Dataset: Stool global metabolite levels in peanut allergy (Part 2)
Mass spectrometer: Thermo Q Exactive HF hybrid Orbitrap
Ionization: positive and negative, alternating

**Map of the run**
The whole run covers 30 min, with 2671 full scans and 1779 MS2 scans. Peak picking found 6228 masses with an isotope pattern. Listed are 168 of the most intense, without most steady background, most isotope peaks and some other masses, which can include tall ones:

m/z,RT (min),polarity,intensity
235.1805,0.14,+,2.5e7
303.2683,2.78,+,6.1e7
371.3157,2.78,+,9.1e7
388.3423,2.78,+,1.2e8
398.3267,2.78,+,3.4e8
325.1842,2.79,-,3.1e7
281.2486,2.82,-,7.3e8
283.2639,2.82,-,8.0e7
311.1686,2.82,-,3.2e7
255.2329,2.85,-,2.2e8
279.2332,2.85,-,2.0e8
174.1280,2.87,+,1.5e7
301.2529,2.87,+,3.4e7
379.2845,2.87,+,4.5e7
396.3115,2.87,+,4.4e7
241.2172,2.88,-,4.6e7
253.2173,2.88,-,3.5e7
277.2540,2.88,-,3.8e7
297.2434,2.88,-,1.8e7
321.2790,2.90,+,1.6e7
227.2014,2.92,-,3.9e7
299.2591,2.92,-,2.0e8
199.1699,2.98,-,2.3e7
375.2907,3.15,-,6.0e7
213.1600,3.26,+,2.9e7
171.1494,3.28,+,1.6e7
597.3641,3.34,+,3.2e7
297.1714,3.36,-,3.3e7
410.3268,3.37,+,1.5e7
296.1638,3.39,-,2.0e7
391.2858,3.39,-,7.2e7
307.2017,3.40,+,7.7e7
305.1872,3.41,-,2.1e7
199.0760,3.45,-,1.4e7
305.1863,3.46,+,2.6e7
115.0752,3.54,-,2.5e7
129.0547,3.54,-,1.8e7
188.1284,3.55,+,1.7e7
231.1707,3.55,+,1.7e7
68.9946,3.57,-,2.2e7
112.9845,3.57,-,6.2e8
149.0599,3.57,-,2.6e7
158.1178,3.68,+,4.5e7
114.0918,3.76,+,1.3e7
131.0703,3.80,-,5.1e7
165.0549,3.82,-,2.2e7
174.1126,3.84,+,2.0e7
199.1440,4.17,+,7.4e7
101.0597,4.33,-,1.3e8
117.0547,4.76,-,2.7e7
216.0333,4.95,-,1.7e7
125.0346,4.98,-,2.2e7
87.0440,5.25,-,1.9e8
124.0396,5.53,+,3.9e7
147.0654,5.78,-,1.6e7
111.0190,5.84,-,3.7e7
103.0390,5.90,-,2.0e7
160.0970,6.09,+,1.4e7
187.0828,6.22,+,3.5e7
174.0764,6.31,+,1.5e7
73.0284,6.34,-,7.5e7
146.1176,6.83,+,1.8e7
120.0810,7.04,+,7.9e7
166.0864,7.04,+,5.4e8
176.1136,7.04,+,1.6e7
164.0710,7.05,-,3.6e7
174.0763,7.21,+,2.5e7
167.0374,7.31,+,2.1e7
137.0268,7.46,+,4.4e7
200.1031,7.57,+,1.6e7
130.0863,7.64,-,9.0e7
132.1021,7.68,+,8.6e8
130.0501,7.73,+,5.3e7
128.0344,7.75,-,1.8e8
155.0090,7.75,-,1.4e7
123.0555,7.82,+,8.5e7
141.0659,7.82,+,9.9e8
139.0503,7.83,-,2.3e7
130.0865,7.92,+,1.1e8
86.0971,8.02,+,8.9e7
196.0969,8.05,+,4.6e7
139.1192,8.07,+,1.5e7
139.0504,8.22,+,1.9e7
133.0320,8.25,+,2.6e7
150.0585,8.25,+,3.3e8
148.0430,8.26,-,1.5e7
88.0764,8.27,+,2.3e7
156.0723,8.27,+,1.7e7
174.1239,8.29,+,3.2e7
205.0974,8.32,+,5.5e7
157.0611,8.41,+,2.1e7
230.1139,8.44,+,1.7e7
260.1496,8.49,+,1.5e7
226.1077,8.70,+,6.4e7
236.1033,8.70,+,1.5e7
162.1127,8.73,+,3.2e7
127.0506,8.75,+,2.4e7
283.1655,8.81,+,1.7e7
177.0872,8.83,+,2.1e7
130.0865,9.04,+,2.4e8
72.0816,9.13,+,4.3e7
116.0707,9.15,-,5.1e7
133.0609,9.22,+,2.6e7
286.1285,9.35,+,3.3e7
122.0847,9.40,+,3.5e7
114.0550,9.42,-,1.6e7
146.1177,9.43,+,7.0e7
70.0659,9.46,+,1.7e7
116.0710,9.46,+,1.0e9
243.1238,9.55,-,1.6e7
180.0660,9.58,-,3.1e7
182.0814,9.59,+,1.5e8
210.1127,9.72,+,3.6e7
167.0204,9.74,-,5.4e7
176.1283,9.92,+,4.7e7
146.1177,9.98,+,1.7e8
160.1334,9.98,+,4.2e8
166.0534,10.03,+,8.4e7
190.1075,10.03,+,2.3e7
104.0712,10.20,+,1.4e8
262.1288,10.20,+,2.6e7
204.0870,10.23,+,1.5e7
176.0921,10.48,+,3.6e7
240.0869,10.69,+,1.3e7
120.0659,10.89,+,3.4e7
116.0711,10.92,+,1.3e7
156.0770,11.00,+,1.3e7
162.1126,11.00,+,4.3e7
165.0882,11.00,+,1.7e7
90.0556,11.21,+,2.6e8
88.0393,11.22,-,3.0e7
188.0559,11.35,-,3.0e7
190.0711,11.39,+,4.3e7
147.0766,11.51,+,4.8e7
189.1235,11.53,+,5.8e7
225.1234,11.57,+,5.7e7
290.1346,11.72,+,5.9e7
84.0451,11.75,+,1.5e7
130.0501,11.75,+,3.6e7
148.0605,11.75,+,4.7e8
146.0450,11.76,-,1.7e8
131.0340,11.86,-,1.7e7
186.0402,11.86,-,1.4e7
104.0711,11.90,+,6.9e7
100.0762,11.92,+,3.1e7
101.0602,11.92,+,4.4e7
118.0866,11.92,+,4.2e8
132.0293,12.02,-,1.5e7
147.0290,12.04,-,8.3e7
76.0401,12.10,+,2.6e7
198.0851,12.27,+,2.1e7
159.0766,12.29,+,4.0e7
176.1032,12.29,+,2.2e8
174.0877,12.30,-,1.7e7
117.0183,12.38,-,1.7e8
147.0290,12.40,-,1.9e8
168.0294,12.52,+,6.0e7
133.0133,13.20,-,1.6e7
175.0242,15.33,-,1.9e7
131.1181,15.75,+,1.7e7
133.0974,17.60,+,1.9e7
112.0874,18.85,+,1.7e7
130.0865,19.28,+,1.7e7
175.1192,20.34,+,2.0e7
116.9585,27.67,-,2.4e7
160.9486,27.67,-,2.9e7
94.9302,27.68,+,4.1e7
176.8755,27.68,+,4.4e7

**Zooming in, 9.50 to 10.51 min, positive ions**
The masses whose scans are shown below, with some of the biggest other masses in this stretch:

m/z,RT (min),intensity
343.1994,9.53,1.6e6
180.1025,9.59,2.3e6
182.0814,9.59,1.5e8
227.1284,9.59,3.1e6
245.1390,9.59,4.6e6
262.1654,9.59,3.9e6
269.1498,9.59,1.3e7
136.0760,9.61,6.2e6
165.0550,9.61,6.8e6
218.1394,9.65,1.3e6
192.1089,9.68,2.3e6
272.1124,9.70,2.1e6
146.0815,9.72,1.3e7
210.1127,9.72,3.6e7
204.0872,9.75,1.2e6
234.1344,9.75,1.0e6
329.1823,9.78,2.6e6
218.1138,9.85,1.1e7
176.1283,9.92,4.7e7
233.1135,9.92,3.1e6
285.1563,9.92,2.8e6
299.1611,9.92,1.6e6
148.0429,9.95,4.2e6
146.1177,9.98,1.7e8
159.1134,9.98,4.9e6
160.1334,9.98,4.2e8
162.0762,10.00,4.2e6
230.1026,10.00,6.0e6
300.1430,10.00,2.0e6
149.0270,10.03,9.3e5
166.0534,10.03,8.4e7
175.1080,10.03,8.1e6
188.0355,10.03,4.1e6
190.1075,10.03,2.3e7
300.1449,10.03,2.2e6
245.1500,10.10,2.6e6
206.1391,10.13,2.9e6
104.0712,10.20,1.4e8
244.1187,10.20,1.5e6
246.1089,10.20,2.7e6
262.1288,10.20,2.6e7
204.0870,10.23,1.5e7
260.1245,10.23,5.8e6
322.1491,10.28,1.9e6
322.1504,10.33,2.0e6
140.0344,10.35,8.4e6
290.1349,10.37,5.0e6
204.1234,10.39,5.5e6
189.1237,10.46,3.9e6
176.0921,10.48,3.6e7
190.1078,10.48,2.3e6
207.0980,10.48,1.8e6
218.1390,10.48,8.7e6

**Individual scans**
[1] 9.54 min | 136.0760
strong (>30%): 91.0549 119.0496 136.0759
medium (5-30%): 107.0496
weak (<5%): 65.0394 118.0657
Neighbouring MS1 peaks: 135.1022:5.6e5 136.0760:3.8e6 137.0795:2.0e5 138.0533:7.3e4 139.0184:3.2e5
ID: Ion formula C8H10NO+; adduct and structure open. (p = 1.00).
Annotated peaks:
136.0759: C8H10NO+ (precursor)
119.0496: C8H7O+
107.0496: C7H7O+
91.0549: C7H7+

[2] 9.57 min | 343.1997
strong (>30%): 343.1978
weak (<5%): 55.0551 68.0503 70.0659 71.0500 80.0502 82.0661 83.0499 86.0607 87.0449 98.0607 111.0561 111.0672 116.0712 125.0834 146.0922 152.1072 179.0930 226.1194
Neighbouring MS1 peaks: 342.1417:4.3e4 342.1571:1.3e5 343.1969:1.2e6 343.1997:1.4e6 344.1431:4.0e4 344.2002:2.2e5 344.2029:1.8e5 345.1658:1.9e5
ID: Low-mass fragments fit 116.0712 C5H10NO2+, 111.0561 C5H7N2O+, 98.0607 C5H8NO+, 87.0449 C4H7O2+, 86.0607 C4H8NO+, 83.0499 C5H7O+, 82.0661 C5H8N+, 80.0502 C5H6N+, 71.0500 C4H7O+, 70.0659 C4H8N+, 68.0503 C4H6N+, 55.0551 C4H7+. Formula: undetermined. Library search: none.

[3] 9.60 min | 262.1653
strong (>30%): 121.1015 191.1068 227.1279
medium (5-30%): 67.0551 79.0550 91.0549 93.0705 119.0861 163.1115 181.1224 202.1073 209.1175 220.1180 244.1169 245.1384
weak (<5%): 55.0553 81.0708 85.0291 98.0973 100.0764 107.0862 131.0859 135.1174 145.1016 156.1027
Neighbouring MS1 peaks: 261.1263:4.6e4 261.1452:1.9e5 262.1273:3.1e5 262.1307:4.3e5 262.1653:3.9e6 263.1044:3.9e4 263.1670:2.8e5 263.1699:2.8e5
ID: Ion formula C12H24NO5+; adduct and structure open. (p = 1.00).
Annotated peaks:
245.1384: C12H21O5+
227.1279: C12H19O4+
220.1180: C9H18NO5+
209.1175: C12H17O3+
202.1073: C9H16NO4+
191.1068: C12H15O2+
181.1224: C11H17O2+
163.1115: C11H15O+
156.1027: C8H14NO2+
145.1016: C11H13+
131.0859: C10H11+
121.1015: C9H13+
119.0861: C9H11+
93.0705: C7H9+
91.0549: C7H7+
81.0708: C6H9+
79.0550: C6H7+
67.0551: C5H7+

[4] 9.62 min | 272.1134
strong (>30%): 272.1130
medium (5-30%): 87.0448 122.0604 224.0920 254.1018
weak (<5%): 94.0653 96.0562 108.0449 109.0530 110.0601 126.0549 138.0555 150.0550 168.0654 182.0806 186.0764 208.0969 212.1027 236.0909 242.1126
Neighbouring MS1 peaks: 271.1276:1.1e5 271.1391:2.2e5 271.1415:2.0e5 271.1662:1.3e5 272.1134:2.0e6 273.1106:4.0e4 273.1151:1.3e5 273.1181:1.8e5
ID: Best ion formula, uncertain: C12H18NO6+. (p = 0.71).
Annotated peaks:
272.1130: C12H18NO6+ (precursor)
254.1018: C12H16NO5+
236.0909: C12H14NO4+
224.0920: C11H14NO4+
208.0969: C11H14NO3+
186.0764: C8H12NO4+
182.0806: C9H12NO3+
168.0654: C8H10NO3+
150.0550: C8H8NO2+
138.0555: C7H8NO2+
126.0549: C6H8NO2+
122.0604: C7H8NO+
110.0601: C6H8NO+
109.0530: C6H7NO+•
108.0449: C6H6NO+
94.0653: C6H8N+
87.0448: C4H7O2+

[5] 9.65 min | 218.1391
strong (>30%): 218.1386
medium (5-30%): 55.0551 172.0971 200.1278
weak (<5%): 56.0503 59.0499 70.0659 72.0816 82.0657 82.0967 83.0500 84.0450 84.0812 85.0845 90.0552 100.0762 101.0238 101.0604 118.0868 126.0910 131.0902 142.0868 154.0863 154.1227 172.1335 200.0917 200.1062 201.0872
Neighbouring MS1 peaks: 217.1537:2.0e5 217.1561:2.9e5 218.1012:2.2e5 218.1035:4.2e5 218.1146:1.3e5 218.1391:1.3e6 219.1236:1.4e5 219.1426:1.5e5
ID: Ion formula C10H20NO4+; adduct and structure open. (p = 1.00).
Annotated peaks:
218.1386: C10H20NO4+ (precursor)
200.1278: C10H18NO3+
172.1335: C9H18NO2+
172.0971: C8H14NO3+
154.1227: C9H16NO+
154.0863: C8H12NO2+
142.0868: C7H12NO2+
126.0910: C7H12NO+
118.0868: C5H12NO2+
101.0604: C5H9O2+
101.0238: C4H5O3+
100.0762: C5H10NO+
90.0552: C3H8NO2+
84.0812: C5H10N+
84.0450: C4H6NO+
83.0500: C5H7O+
82.0657: C5H8N+
72.0816: C4H10N+
70.0659: C4H8N+
59.0499: C3H7O+
56.0503: C3H6N+
55.0551: C4H7+

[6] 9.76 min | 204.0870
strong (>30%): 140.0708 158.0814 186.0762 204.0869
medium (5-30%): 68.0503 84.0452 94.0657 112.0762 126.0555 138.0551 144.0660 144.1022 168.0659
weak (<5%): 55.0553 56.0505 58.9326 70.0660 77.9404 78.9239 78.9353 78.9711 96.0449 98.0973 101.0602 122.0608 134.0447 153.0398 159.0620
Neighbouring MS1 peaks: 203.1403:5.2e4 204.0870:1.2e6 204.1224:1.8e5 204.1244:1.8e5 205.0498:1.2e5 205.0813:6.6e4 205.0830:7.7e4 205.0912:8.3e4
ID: Ion formula C8H14NO5+; adduct and structure open. (p = 1.00). Likely class: Carboxylic acids and derivatives.
Annotated peaks:
204.0869: C8H14NO5+ (precursor)
186.0762: C8H12NO4+
168.0659: C8H10NO3+
158.0814: C7H12NO3+
144.0660: C6H10NO3+
140.0708: C7H10NO2+
138.0551: C7H8NO2+
126.0555: C6H8NO2+
112.0762: C6H10NO+
96.0449: C5H6NO+
94.0657: C6H8N+
84.0452: C4H6NO+
68.0503: C4H6N+
Chance of each structure for C8H13NO5 [M+H]+:
CC(C(=O)O)N1CC(O)CC1C(=O)O: 0.07
2-(2-oxopropylamino)pentanedioic acid, CC(=O)CNC(CCC(=O)O)C(=O)O: 0.03
other: 0.90

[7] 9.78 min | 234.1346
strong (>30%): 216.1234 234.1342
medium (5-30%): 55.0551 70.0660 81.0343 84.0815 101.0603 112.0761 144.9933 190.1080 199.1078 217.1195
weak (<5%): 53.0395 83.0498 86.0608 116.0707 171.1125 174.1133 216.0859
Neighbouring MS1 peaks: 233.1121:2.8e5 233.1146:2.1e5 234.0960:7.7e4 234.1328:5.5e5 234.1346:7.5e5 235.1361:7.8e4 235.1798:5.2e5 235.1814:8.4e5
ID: Best ion formula, uncertain: C10H20NO5+. (p = 0.54) The spectrum may be mixed.
Annotated peaks:
234.1342: C10H20NO5+ (precursor)
216.1234: C10H18NO4+
190.1080: C8H16NO4+
112.0761: C6H10NO+
101.0603: C5H9O2+
84.0815: C5H10N+
81.0343: C5H5O+
70.0660: C4H8N+
55.0551: C4H7+

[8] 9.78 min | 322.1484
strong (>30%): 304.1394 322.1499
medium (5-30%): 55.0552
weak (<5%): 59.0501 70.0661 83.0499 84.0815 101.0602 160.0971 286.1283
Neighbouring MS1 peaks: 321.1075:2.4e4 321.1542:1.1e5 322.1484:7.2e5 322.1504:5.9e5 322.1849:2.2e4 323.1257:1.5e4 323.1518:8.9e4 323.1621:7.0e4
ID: Likely formula C13H23NO8 ([M+H]+, ion C13H24NO8+). (p = 0.72).
Annotated peaks:
322.1499: C13H24NO8+ (precursor)
304.1394: C13H22NO7+
286.1283: C13H20NO6+
101.0602: C5H9O2+
84.0815: C5H10N+
70.0661: C4H8N+
59.0501: C3H7O+
55.0552: C4H7+

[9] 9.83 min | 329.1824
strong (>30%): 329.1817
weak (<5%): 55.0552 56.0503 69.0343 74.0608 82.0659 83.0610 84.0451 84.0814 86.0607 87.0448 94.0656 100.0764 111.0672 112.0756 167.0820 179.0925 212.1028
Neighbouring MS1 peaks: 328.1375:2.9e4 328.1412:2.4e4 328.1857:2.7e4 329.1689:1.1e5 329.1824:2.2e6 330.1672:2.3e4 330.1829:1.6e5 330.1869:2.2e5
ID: Formula candidates: C14H25N4O5+ 0.74. The first would be C14H24N4O5 as [M+H]+. Under C14H25N4O5+: assigned product ions: 212.1028 C9H14N3O3+, 167.0820 C8H11N2O2+, 112.0756 C6H10NO+, 111.0672 C4H7N4+, 100.0764 C5H10NO+, 94.0656 C6H8N+, 87.0448 C4H7O2+, 86.0607 C4H8NO+, 84.0814 C5H10N+, 84.0451 C4H6NO+, 83.0610 C4H7N2+, 82.0659 C5H8N+, 74.0608 C3H8NO+, 69.0343 C4H5O+, 56.0503 C3H6N+, 55.0552 C4H7+. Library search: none.

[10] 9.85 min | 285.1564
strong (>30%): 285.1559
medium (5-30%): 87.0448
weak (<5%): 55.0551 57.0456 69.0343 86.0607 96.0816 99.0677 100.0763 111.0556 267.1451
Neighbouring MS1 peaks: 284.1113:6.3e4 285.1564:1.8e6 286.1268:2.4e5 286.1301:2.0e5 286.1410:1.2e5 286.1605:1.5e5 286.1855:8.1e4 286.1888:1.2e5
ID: Formula C12H20N4O4 ([M+H]+), rings plus double bonds: 5. No structure assigned.
Annotated peaks:
285.1559: C12H21N4O4+ (precursor)
267.1451: C12H19N4O3+
111.0556: C5H7N2O+
100.0763: C5H10NO+
96.0816: C6H10N+
87.0448: C4H7O2+
86.0607: C4H8NO+
69.0343: C4H5O+
57.0456: C2H5N2+
55.0551: C4H7+

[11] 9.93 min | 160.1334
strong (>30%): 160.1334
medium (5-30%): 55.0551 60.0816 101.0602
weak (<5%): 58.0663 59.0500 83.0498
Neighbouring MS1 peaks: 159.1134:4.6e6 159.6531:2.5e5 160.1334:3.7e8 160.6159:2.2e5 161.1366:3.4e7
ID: Ion formula C8H18NO2+; adduct and structure open. (p = 1.00).
Annotated peaks:
160.1334: C8H18NO2+ (precursor)
101.0602: C5H9O2+
83.0498: C5H7O+
60.0816: C3H10N+
59.0500: C3H7O+
55.0551: C4H7+

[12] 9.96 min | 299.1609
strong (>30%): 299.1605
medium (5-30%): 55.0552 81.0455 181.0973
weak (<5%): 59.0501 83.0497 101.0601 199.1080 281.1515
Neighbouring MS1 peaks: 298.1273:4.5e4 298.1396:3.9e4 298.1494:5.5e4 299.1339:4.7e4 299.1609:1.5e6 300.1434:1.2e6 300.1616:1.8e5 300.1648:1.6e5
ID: Best formula C14H22N2O5 as [M+H]+; not identified further.
Annotated peaks:
299.1605: C14H23N2O5+ (precursor)
281.1515: C14H21N2O4+
199.1080: C9H15N2O3+
181.0973: C9H13N2O2+
101.0601: C5H9O2+
81.0455: C4H5N2+
59.0501: C3H7O+
55.0552: C4H7+

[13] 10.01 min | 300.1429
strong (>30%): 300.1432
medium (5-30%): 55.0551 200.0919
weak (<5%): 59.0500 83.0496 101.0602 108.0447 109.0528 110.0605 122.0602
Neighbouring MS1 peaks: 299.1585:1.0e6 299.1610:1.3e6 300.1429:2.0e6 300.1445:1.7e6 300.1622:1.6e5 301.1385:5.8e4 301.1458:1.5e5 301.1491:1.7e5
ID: Formula candidates: C14H22NO6+ 0.55. The first would be C14H21NO6 as [M+H]+. Under C14H22NO6+: assigned product ions: 200.0919 C9H14NO4+, 122.0602 C7H8NO+, 110.0605 C6H8NO+, 108.0447 C6H6NO+, 101.0602 C5H9O2+, 83.0496 C5H7O+, 59.0500 C3H7O+, 55.0551 C4H7+. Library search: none. The spectrum may be mixed.

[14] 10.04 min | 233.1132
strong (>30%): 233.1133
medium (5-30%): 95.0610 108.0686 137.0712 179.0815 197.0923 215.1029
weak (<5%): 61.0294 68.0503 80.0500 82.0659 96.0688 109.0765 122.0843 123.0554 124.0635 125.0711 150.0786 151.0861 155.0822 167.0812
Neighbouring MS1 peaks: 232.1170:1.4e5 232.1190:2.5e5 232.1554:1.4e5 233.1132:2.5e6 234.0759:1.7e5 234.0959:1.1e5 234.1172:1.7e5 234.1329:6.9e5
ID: Likely formula C9H16N2O5 ([M+H]+, ion C9H17N2O5+). (p = 0.76).
Annotated peaks:
233.1133: C9H17N2O5+ (precursor)
215.1029: C9H15N2O4+
197.0923: C9H13N2O3+
179.0815: C9H11N2O2+
167.0812: C8H11N2O2+
155.0822: C7H11N2O2+
151.0861: C8H11N2O+
150.0786: C8H10N2O+•
137.0712: C7H9N2O+
125.0711: C6H9N2O+
123.0554: C6H7N2O+
122.0843: C7H10N2+•
109.0765: C6H9N2+
108.0686: C6H8N2+•
95.0610: C5H7N2+
82.0659: C5H8N+
80.0500: C5H6N+
68.0503: C4H6N+
61.0294: C2H5O2+
Chance of each structure for C9H16N2O5 [M+H]+:
CC(O)c1ncc(C(O)C(O)C(O)CO)[nH]1: 0.38
other: 0.62

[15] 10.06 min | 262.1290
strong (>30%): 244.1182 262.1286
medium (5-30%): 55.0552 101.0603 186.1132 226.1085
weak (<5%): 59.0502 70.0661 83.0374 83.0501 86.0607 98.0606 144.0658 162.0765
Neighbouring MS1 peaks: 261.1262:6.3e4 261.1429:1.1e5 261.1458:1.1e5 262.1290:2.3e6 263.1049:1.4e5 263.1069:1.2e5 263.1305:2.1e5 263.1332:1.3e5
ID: Likely formula C11H19NO6 ([M+H]+, ion C11H20NO6+). (p = 0.71).
Annotated peaks:
262.1286: C11H20NO6+ (precursor)
244.1182: C11H18NO5+
226.1085: C11H16NO4+
186.1132: C9H16NO3+
144.0658: C6H10NO3+
101.0603: C5H9O2+
55.0552: C4H7+

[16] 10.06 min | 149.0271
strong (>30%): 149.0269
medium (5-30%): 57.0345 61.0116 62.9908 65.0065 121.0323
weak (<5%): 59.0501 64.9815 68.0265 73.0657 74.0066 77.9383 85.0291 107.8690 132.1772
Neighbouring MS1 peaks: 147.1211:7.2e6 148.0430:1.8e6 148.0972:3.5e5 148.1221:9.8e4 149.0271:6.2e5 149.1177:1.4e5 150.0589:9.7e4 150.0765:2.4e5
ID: Ion formula C5H9O3S+; adduct and structure open. (p = 0.99).
Annotated peaks:
149.0269: C5H9O3S+ (precursor)
121.0323: C4H9O2S+
85.0291: C4H5O2+
73.0657: C4H9O+
65.0065: CH5OS+
62.9908: CH3OS+
61.0116: C2H5S+
59.0501: C3H7O+
57.0345: C3H5O+

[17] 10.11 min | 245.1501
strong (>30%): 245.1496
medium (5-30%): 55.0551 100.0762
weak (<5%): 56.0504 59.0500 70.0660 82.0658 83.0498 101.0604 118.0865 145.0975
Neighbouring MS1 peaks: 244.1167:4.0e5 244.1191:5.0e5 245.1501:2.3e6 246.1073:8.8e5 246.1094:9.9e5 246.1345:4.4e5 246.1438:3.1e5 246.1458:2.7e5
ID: Ion formula C11H21N2O4+; adduct and structure open. (p = 0.98).
Annotated peaks:
245.1496: C11H21N2O4+ (precursor)
145.0975: C6H13N2O2+
118.0865: C5H12NO2+
101.0604: C5H9O2+
100.0762: C5H10NO+
83.0498: C5H7O+
82.0658: C5H8N+
70.0660: C4H8N+
59.0500: C3H7O+
56.0504: C3H6N+
55.0551: C4H7+

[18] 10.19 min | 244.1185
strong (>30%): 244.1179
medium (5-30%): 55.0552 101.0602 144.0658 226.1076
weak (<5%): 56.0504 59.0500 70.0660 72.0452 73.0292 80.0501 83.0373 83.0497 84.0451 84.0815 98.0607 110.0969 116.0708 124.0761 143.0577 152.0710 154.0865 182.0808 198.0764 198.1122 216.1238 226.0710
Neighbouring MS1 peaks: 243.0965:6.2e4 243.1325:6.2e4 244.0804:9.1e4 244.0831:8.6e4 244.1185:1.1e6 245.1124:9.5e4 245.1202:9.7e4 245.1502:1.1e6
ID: Comes out with scan 15, and the two masses fit one molecule, C11H19NO6, as [M+H]+ there and [M+H-H2O]+ here. The ion is then C11H18NO5+.
Annotated peaks:
244.1179: C11H18NO5+ (precursor)
226.1076: C11H16NO4+
216.1238: C10H18NO4+
198.1122: C10H16NO3+
198.0764: C9H12NO4+
182.0808: C9H12NO3+
154.0865: C8H12NO2+
152.0710: C8H10NO2+
144.0658: C6H10NO3+
124.0761: C7H10NO+
116.0708: C5H10NO2+
110.0969: C7H12N+
101.0602: C5H9O2+
98.0607: C5H8NO+
84.0815: C5H10N+
84.0451: C4H6NO+
83.0497: C5H7O+
80.0501: C5H6N+
73.0292: C3H5O2+
72.0452: C3H6NO+
70.0660: C4H8N+
59.0500: C3H7O+
56.0504: C3H6N+
55.0552: C4H7+

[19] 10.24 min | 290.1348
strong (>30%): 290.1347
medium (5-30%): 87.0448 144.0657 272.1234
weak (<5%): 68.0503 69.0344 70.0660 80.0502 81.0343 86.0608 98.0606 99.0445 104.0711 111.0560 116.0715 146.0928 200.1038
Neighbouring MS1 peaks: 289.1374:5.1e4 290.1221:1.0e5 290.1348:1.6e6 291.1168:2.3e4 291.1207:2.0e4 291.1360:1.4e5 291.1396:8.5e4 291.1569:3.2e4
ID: Best ion formula, uncertain: C11H20N3O6+. (p = 0.62).
Annotated peaks:
290.1347: C11H20N3O6+ (precursor)
272.1234: C11H18N3O5+
200.1038: C8H14N3O3+
146.0928: C5H12N3O2+
144.0657: C6H10NO3+
116.0715: C5H10NO2+
111.0560: C5H7N2O+
104.0711: C4H10NO2+
99.0445: C5H7O2+
98.0606: C5H8NO+
87.0448: C4H7O2+
86.0608: C4H8NO+
81.0343: C5H5O+
80.0502: C5H6N+
70.0660: C4H8N+
69.0344: C4H5O+
68.0503: C4H6N+

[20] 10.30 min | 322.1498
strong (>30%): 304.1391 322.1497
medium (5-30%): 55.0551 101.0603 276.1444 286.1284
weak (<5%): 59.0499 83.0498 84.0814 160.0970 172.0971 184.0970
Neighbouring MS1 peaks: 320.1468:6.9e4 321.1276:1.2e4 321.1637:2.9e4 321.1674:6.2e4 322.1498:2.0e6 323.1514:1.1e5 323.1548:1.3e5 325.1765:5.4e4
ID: Likely formula C13H23NO8 ([M+H]+, ion C13H24NO8+). (p = 0.72).
Annotated peaks:
322.1497: C13H24NO8+ (precursor)
304.1391: C13H22NO7+
286.1284: C13H20NO6+
276.1444: C12H22NO6+
101.0603: C5H9O2+
83.0498: C5H7O+
55.0551: C4H7+

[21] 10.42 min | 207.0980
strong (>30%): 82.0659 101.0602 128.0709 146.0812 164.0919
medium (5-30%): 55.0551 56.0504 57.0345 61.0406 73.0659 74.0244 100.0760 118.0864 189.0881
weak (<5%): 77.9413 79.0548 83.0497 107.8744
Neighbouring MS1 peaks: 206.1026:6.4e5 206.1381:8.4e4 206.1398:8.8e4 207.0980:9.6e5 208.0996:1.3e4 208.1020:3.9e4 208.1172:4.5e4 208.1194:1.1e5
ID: Likely formula C7H14N2O5 ([M+H]+, ion C7H15N2O5+). (p = 0.99). Likely class: Carboxylic acids and derivatives.
Annotated peaks:
189.0881: C7H13N2O4+
164.0919: C6H14NO4+
146.0812: C6H12NO3+
128.0709: C6H10NO2+
118.0864: C5H12NO2+
101.0602: C5H9O2+
100.0760: C5H10NO+
82.0659: C5H8N+
74.0244: C2H4NO2+
73.0659: C4H9O+
57.0345: C3H5O+
56.0504: C3H6N+
55.0551: C4H7+

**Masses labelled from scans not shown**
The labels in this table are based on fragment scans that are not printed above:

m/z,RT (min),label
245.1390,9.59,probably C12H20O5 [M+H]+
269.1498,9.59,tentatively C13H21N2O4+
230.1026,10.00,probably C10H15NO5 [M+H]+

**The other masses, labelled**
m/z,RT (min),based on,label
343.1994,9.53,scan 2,unknown
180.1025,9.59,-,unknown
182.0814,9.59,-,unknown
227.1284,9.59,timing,probably [M+H-H2O]+ of the molecule that gives 245.1390 (C12H20O5)
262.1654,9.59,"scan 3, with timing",probably [M+NH4]+ of the molecule that gives 245.1390 (C12H20O5)
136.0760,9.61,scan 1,C8H10NO+
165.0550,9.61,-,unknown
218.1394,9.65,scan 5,C10H20NO4+
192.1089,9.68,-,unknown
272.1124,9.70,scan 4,tentatively C12H18NO6+
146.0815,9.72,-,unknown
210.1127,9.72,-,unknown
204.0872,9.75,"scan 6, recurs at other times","C8H14NO5+ (perhaps background, or a peak's tail)"
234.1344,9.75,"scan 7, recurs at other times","tentatively C10H20NO5+ (the spectrum may be mixed) (perhaps background, or a peak's tail)"
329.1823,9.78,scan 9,unknown
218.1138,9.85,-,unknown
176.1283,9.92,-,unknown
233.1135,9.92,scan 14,probably C9H16N2O5 [M+H]+
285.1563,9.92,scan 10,probably C12H20N4O4 [M+H]+
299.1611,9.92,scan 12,probably C14H22N2O5 [M+H]+
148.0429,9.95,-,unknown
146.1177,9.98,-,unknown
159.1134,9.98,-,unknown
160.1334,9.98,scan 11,C8H18NO2+
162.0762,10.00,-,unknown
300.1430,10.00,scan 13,unknown
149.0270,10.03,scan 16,C5H9O3S+
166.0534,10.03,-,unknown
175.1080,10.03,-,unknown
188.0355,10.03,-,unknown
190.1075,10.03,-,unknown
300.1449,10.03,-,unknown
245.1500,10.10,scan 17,C11H21N2O4+
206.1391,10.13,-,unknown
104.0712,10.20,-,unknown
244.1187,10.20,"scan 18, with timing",probably [M+H-H2O]+ of the molecule that gives 262.1288 (C11H19NO6)
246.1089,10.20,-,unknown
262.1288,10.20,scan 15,probably C11H19NO6 [M+H]+
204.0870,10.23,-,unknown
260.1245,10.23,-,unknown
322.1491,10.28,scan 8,probably C13H23NO8 [M+H]+
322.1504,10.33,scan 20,probably C13H23NO8 [M+H]+
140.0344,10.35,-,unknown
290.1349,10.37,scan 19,tentatively C11H20N3O6+
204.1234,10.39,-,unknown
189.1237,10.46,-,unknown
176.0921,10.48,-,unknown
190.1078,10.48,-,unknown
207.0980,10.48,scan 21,probably C7H14N2O5 [M+H]+
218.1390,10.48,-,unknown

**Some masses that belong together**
- At 9.59 min, 3 masses probably come from one molecule, C12H20O5: 245.1390 [M+H]+, 262.1654 [M+NH4]+ and 227.1284 [M+H-H2O]+.
- At 10.20 min, 2 masses probably come from one molecule, C11H19NO6: 262.1288 [M+H]+ and 244.1187 [M+H-H2O]+.